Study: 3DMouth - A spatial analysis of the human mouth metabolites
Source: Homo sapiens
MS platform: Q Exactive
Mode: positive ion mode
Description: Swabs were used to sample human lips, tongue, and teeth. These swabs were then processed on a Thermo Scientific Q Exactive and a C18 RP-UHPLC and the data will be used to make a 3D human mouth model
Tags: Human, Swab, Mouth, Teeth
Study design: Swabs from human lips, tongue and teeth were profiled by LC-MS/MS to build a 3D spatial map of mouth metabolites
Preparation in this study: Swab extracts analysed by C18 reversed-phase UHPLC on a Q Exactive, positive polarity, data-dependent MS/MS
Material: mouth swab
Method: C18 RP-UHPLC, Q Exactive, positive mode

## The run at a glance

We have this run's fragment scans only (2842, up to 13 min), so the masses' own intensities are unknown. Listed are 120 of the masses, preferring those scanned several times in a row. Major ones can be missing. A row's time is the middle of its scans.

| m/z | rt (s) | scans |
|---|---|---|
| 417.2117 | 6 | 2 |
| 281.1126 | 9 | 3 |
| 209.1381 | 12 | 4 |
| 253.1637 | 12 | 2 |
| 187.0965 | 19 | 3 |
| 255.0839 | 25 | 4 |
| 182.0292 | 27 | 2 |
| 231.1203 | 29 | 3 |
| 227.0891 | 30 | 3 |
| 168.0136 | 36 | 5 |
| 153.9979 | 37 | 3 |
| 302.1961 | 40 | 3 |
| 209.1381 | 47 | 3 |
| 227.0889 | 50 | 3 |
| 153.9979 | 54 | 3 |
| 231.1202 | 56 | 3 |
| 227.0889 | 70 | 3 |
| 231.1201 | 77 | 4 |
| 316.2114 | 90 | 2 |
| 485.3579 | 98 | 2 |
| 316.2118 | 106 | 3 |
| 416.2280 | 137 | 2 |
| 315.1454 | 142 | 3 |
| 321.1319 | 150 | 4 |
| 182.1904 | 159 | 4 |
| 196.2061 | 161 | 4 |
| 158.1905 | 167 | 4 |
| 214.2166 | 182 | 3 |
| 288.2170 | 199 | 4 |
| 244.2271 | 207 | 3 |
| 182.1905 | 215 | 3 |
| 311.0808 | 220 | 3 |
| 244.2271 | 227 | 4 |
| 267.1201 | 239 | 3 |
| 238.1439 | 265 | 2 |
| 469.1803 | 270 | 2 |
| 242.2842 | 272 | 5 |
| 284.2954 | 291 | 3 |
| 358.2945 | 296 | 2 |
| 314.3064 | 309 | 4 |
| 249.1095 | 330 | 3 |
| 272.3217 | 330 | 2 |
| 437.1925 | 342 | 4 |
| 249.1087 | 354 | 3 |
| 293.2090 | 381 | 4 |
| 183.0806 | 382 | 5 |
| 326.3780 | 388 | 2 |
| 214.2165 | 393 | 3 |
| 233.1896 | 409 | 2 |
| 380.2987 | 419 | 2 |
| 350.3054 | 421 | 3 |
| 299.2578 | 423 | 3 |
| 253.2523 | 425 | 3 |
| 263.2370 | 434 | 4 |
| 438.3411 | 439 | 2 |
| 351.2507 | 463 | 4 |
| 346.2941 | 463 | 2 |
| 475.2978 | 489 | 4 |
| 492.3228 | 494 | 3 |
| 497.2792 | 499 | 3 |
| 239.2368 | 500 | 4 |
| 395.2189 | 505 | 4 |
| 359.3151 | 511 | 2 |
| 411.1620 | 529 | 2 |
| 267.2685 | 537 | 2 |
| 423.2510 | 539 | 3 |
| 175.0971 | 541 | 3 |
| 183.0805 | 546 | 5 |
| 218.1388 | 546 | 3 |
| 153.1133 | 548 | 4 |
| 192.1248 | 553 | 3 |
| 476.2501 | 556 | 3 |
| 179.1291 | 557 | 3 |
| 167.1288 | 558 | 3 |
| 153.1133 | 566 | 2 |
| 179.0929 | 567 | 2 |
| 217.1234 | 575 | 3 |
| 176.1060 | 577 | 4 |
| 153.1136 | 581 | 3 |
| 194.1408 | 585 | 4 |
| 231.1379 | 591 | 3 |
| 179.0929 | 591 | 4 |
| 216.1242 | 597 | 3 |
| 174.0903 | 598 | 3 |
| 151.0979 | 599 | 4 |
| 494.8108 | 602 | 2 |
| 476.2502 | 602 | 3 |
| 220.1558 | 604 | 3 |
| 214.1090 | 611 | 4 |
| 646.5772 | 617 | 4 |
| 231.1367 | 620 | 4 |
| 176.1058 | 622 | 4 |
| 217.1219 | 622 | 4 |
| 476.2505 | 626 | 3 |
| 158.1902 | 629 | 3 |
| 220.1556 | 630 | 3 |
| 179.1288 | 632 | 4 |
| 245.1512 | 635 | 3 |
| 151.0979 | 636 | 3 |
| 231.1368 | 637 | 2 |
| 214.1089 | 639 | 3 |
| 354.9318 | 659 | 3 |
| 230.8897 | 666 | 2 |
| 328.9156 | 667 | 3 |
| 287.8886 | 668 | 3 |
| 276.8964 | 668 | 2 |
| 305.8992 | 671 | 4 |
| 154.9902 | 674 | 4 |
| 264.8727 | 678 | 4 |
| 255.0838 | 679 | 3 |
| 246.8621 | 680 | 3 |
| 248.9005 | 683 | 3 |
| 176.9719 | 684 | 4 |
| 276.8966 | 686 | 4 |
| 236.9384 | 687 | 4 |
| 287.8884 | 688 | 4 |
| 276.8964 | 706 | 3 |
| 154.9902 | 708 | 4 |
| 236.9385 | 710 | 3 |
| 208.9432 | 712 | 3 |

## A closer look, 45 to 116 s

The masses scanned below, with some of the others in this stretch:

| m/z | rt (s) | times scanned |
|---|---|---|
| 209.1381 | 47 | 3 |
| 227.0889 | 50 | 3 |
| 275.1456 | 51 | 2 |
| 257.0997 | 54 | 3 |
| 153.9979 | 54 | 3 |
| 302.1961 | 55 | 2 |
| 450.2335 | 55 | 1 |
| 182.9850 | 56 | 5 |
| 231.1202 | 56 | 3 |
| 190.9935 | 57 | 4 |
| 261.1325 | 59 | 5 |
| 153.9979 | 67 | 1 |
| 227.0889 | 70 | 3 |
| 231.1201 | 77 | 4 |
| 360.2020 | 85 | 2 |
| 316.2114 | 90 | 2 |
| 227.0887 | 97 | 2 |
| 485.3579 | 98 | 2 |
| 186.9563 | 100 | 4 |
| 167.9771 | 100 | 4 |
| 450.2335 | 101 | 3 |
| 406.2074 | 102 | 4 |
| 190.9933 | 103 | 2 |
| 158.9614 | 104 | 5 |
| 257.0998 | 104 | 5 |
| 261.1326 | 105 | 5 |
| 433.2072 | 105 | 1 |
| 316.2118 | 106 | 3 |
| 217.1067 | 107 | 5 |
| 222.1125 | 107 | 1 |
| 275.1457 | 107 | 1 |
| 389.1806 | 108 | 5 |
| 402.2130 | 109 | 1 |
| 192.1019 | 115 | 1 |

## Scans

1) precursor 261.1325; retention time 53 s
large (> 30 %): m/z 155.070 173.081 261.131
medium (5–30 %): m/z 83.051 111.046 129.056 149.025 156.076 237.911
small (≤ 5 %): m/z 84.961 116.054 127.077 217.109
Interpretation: Reads as magnesium adduct ion (MgC12H19N3O2+).

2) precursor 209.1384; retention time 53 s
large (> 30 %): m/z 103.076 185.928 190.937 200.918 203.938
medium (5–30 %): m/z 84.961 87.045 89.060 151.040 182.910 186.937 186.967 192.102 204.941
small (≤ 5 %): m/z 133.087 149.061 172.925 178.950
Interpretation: Composition C9H21O5+; not identified further. Some main peaks are unassigned, so the spectrum may be mixed.

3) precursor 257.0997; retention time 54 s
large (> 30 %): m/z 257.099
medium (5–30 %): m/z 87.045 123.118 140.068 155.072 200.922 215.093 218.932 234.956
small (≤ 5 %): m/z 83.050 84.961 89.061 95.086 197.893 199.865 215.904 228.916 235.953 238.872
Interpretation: Composition C10H18NaO6+; not identified further. Another ion of the same compound would help confirm this.

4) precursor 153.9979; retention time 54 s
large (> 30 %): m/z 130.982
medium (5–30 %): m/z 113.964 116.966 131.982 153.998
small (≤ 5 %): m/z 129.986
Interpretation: Likely inorganic or metal-containing ion.

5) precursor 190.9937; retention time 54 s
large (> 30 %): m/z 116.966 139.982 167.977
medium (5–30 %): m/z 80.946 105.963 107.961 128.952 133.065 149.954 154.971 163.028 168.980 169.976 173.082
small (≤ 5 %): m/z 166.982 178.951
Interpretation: Likely inorganic or metal-containing ion.

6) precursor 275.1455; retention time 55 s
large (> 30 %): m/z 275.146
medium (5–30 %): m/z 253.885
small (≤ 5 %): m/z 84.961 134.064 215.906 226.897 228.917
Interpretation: Best ion formula, uncertain: C11H24NaO6+. Another ion of the same compound would help confirm this.

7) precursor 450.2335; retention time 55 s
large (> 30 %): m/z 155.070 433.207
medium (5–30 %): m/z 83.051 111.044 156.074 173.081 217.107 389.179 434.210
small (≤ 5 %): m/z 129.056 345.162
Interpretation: Likely 1,4,7,14,17,20-hexaoxacyclohexacosane-8,13,21,26-tetrone, O=C1CCCCC(=O)OCCOCCOC(=O)CCCCC(=O)OCCOCCO1 (C20H32O10, [M+NH4]+). Likely class: Carboxylic acids and derivatives.
Candidates for C20H32O10 [M+NH4]+, with the chance of each:
1,4,7,14,17,20-hexaoxacyclohexacosane-8,13,21,26-tetrone, O=C1CCCCC(=O)OCCOCCOC(=O)CCCCC(=O)OCCOCCO1 0.74
none of these 0.26
Assigned peaks:
m/z 83.051 C5H7O+
m/z 111.044 C6H7O2+
m/z 129.056 C6H9O3+
m/z 155.070 C8H11O3+
m/z 173.081 C8H13O4+
m/z 217.107 C10H17O5+
m/z 389.179 C18H29O9+ (loss of C2H7NO)
m/z 433.207 C20H33O10+ (loss of NH3)

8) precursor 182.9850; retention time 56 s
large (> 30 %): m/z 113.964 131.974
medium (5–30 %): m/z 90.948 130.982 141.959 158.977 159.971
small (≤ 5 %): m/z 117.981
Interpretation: Likely inorganic or metal-containing ion.

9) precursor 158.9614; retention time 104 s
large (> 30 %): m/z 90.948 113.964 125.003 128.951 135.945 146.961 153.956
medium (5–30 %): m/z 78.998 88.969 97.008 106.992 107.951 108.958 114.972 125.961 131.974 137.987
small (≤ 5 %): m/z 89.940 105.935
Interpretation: Likely salt cluster ion.

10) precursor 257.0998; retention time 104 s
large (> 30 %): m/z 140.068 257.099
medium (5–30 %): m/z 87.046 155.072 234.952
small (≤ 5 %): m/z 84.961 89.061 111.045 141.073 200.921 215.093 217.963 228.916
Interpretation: Composition C10H18NaO6+; not identified further. Another ion of the same compound would help confirm this.

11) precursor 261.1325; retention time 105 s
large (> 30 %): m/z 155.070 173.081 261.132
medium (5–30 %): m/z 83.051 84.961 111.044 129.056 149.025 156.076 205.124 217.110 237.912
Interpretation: Reads as magnesium adduct ion (MgC12H19N3O2+).

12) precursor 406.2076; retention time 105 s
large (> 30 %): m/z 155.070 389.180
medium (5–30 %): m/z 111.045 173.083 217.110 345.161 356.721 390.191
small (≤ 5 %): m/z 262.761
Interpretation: Tentatively 1,4,7,14,17-pentaoxacyclotricosane-8,13,18,23-tetrone, O=C1CCCCC(=O)OCCOC(=O)CCCCC(=O)OCCOCCO1 or a related isomer (C18H28O9, [M+NH4]+). Likely class: Carboxylic acids and derivatives.
Candidates for C18H28O9 [M+NH4]+, with the chance of each:
1,4,7,14,17-pentaoxacyclotricosane-8,13,18,23-tetrone, O=C1CCCCC(=O)OCCOC(=O)CCCCC(=O)OCCOCCO1 0.38
none of these 0.62
Assigned peaks:
m/z 111.045 C6H7O2+
m/z 155.070 C8H11O3+
m/z 173.083 C8H13O4+
m/z 389.180 C18H29O9+ (loss of NH3)

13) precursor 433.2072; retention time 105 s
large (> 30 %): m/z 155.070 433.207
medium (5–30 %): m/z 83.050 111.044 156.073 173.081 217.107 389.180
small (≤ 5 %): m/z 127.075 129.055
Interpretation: Tentatively 1,4,7,14,17,20-hexaoxacyclohexacosane-8,13,21,26-tetrone, O=C1CCCCC(=O)OCCOCCOC(=O)CCCCC(=O)OCCOCCO1 (C20H32O10, [M+H]+). Likely class: Carboxylic acids and derivatives.
Candidates for C20H32O10 [M+H]+, with the chance of each:
1,4,7,14,17,20-hexaoxacyclohexacosane-8,13,21,26-tetrone, O=C1CCCCC(=O)OCCOCCOC(=O)CCCCC(=O)OCCOCCO1 0.67
none of these 0.33
Assigned peaks:
m/z 83.050 C5H7O+
m/z 111.044 C6H7O2+
m/z 127.075 C7H11O2+
m/z 129.055 C6H9O3+
m/z 155.070 C8H11O3+
m/z 173.081 C8H13O4+
m/z 217.107 C10H17O5+
m/z 389.180 C18H29O9+ (loss of C2H4O)
m/z 433.207 C20H33O10+ precursor

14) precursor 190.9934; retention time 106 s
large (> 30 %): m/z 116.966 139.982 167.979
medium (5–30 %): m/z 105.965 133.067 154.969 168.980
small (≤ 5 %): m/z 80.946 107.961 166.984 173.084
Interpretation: Likely inorganic or metal-containing ion.

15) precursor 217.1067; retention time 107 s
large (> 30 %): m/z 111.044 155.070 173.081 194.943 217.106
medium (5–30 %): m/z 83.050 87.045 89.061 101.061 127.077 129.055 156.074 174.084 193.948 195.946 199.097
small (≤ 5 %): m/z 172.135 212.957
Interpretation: Best ion formula, uncertain: C10H17O5+. This scan alone may not settle the call.
Assigned peaks:
m/z 83.050 C5H7O+
m/z 87.045 C4H7O2+
m/z 89.061 C4H9O2+
m/z 101.061 C5H9O2+
m/z 111.044 C6H7O2+
m/z 127.077 C7H11O2+ (loss of C3H6O3)
m/z 129.055 C6H9O3+ (loss of C4H8O2)
m/z 155.070 C8H11O3+ (loss of C2H6O2)
m/z 173.081 C8H13O4+ (loss of C2H4O)
m/z 199.097 C10H15O4+ (loss of H2O)
m/z 217.106 C10H17O5+ precursor

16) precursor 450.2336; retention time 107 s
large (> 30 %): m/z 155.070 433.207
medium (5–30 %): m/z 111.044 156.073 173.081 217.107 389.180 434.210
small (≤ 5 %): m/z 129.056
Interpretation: Likely 1,4,7,14,17,20-hexaoxacyclohexacosane-8,13,21,26-tetrone, O=C1CCCCC(=O)OCCOCCOC(=O)CCCCC(=O)OCCOCCO1 (C20H32O10, [M+NH4]+). Likely class: Carboxylic acids and derivatives.
Candidates for C20H32O10 [M+NH4]+, with the chance of each:
1,4,7,14,17,20-hexaoxacyclohexacosane-8,13,21,26-tetrone, O=C1CCCCC(=O)OCCOCCOC(=O)CCCCC(=O)OCCOCCO1 0.74
none of these 0.26
Assigned peaks:
m/z 111.044 C6H7O2+
m/z 129.056 C6H9O3+
m/z 155.070 C8H11O3+
m/z 173.081 C8H13O4+
m/z 217.107 C10H17O5+
m/z 389.180 C18H29O9+ (loss of C2H7NO)
m/z 433.207 C20H33O10+ (loss of NH3)

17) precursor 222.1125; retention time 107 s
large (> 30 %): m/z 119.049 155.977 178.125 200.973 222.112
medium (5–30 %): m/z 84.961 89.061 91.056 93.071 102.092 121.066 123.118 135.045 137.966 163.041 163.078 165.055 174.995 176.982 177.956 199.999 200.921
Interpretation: Composition C12H16NO3+; not identified further.
Assigned peaks:
m/z 91.056 C7H7+
m/z 93.071 C7H9+
m/z 102.092 C5H12NO+
m/z 119.049 C8H7O+
m/z 121.066 C8H9O+
m/z 123.118 C9H15+ (loss of C3HNO3)
m/z 135.045 C8H7O2+ (loss of C4H9NO)
m/z 163.041 C9H7O3+ (loss of C3H9N)
m/z 163.078 C10H11O2+ (loss of C2H5NO)
m/z 165.055 C9H9O3+ (loss of C3H7N)
m/z 178.125 C11H16NO+ (loss of CO2)
m/z 222.112 C12H16NO3+ precursor

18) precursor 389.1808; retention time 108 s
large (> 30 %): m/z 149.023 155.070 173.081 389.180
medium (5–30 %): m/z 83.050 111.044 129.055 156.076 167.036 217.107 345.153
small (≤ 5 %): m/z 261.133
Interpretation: Tentatively 1,4,7,14,17-pentaoxacyclotricosane-8,13,18,23-tetrone, O=C1CCCCC(=O)OCCOC(=O)CCCCC(=O)OCCOCCO1 (C18H28O9, [M+H]+).
Candidates for C18H28O9 [M+H]+, with the chance of each:
1,4,7,14,17-pentaoxacyclotricosane-8,13,18,23-tetrone, O=C1CCCCC(=O)OCCOC(=O)CCCCC(=O)OCCOCCO1 0.65
none of these 0.35
Assigned peaks:
m/z 83.050 C5H7O+
m/z 111.044 C6H7O2+
m/z 129.055 C6H9O3+
m/z 149.023 C8H5O3+
m/z 155.070 C8H11O3+
m/z 167.036 C8H7O4+
m/z 173.081 C8H13O4+
m/z 217.107 C10H17O5+
m/z 261.133 C12H21O6+
m/z 345.153 C16H25O8+ (loss of C2H4O)
m/z 389.180 C18H29O9+ precursor

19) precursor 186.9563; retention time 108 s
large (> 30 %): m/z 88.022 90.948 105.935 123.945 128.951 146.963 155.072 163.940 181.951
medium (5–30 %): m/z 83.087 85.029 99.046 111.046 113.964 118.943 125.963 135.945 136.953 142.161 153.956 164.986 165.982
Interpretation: Likely inorganic or metal-containing ion.

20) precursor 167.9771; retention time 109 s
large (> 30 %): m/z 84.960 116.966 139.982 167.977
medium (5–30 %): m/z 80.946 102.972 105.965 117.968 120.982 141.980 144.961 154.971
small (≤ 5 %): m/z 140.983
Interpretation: Likely inorganic or metal-containing ion.

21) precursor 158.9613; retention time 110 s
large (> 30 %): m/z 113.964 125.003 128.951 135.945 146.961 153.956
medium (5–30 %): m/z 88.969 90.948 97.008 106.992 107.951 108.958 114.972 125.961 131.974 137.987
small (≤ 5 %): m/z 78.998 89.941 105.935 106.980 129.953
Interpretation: Likely salt cluster ion.

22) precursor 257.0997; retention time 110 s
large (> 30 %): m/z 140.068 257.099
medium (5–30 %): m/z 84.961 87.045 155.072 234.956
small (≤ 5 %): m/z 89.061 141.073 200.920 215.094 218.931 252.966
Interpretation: Best ion formula, uncertain: C10H18NaO6+. Another ion of the same compound would help confirm this.

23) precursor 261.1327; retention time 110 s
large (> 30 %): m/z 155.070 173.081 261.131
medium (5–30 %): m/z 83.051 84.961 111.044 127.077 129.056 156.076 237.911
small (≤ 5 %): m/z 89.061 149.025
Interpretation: Reads as magnesium adduct ion (MgC12H19N3O2+).

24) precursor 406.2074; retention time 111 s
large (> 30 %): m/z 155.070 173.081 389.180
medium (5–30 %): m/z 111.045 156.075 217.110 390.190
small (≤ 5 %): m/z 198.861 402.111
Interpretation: Tentatively 1,4,7,14,17-pentaoxacyclotricosane-8,13,18,23-tetrone, O=C1CCCCC(=O)OCCOC(=O)CCCCC(=O)OCCOCCO1 or a related isomer (C18H28O9, [M+NH4]+). Likely class: Carboxylic acids and derivatives.
Candidates for C18H28O9 [M+NH4]+, with the chance of each:
1,4,7,14,17-pentaoxacyclotricosane-8,13,18,23-tetrone, O=C1CCCCC(=O)OCCOC(=O)CCCCC(=O)OCCOCCO1 0.38
none of these 0.62
Assigned peaks:
m/z 111.045 C6H7O2+
m/z 155.070 C8H11O3+
m/z 173.081 C8H13O4+
m/z 217.110 C10H17O5+
m/z 389.180 C18H29O9+ (loss of NH3)

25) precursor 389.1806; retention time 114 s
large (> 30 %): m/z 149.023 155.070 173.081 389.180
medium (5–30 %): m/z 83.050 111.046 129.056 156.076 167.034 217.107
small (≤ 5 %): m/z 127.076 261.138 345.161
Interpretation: Tentatively 1,4,7,14,17-pentaoxacyclotricosane-8,13,18,23-tetrone, O=C1CCCCC(=O)OCCOC(=O)CCCCC(=O)OCCOCCO1 (C18H28O9, [M+H]+).
Candidates for C18H28O9 [M+H]+, with the chance of each:
1,4,7,14,17-pentaoxacyclotricosane-8,13,18,23-tetrone, O=C1CCCCC(=O)OCCOC(=O)CCCCC(=O)OCCOCCO1 0.65
none of these 0.35
Assigned peaks:
m/z 83.050 C5H7O+
m/z 111.046 C6H7O2+
m/z 127.076 C7H11O2+
m/z 129.056 C6H9O3+
m/z 149.023 C8H5O3+
m/z 155.070 C8H11O3+
m/z 167.034 C8H7O4+
m/z 173.081 C8H13O4+
m/z 217.107 C10H17O5+
m/z 389.180 C18H29O9+ precursor

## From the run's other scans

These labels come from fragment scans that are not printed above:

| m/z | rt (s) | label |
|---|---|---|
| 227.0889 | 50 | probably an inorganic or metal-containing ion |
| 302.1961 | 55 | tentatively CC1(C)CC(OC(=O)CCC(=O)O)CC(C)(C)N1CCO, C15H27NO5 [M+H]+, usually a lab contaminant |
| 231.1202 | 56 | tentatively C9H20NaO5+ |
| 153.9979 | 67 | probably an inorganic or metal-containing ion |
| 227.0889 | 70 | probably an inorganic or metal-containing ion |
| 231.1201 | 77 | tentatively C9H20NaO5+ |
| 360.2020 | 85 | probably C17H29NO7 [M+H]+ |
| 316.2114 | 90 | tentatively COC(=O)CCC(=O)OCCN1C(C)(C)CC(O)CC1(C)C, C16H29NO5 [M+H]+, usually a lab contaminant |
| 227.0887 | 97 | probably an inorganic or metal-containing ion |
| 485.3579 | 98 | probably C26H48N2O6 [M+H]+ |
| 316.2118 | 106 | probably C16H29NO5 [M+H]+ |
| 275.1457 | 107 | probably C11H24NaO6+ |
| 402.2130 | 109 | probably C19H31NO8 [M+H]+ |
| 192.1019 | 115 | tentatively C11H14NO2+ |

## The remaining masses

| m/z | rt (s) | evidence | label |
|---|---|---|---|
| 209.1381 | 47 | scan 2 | probably C9H21O5+ (the spectrum may be mixed) |
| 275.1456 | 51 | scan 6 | tentatively C11H24NaO6+ |
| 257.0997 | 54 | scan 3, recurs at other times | probably C10H18NaO6+ (perhaps background, or a peak's tail) |
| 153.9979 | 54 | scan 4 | probably an inorganic or metal-containing ion |
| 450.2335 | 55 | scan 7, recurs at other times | likely 1,4,7,14,17,20-hexaoxacyclohexacosane-8,13,21,26-tetrone, C20H32O10 [M+NH4]+, usually a lab contaminant (perhaps background, or a peak's tail) |
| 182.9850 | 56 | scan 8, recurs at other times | probably an inorganic or metal-containing ion (perhaps background, or a peak's tail) |
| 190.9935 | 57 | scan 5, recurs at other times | probably an inorganic or metal-containing ion (perhaps background, or a peak's tail) |
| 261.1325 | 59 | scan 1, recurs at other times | probably a magnesium adduct ion (perhaps background, or a peak's tail) |
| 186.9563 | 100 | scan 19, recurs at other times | probably an inorganic or metal-containing ion (perhaps background, or a peak's tail) |
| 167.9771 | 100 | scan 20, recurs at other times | probably an inorganic or metal-containing ion (perhaps background, or a peak's tail) |
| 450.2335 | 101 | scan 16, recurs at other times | likely 1,4,7,14,17,20-hexaoxacyclohexacosane-8,13,21,26-tetrone, C20H32O10 [M+NH4]+, usually a lab contaminant (perhaps background, or a peak's tail) |
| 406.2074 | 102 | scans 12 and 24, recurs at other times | tentatively 1,4,7,14,17-pentaoxacyclotricosane-8,13,18,23-tetrone or an isomer, C18H28O9 [M+NH4]+, usually a lab contaminant (perhaps background, or a peak's tail) |
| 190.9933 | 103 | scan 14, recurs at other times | probably an inorganic or metal-containing ion (perhaps background, or a peak's tail) |
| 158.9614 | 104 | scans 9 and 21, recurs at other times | probably a salt cluster ion (perhaps background, or a peak's tail) |
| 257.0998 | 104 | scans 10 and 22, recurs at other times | probably C10H18NaO6+ (perhaps background, or a peak's tail) |
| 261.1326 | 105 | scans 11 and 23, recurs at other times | probably a magnesium adduct ion (perhaps background, or a peak's tail) |
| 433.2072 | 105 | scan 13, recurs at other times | tentatively 1,4,7,14,17,20-hexaoxacyclohexacosane-8,13,21,26-tetrone, C20H32O10 [M+H]+, usually a lab contaminant (perhaps background, or a peak's tail) |
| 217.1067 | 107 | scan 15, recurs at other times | tentatively C10H17O5+ (perhaps background, or a peak's tail) |
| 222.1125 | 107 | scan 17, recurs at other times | C12H16NO3+ (perhaps background, or a peak's tail) |
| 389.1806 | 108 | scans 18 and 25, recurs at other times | tentatively 1,4,7,14,17-pentaoxacyclotricosane-8,13,18,23-tetrone, C18H28O9 [M+H]+, usually a lab contaminant (perhaps background, or a peak's tail) |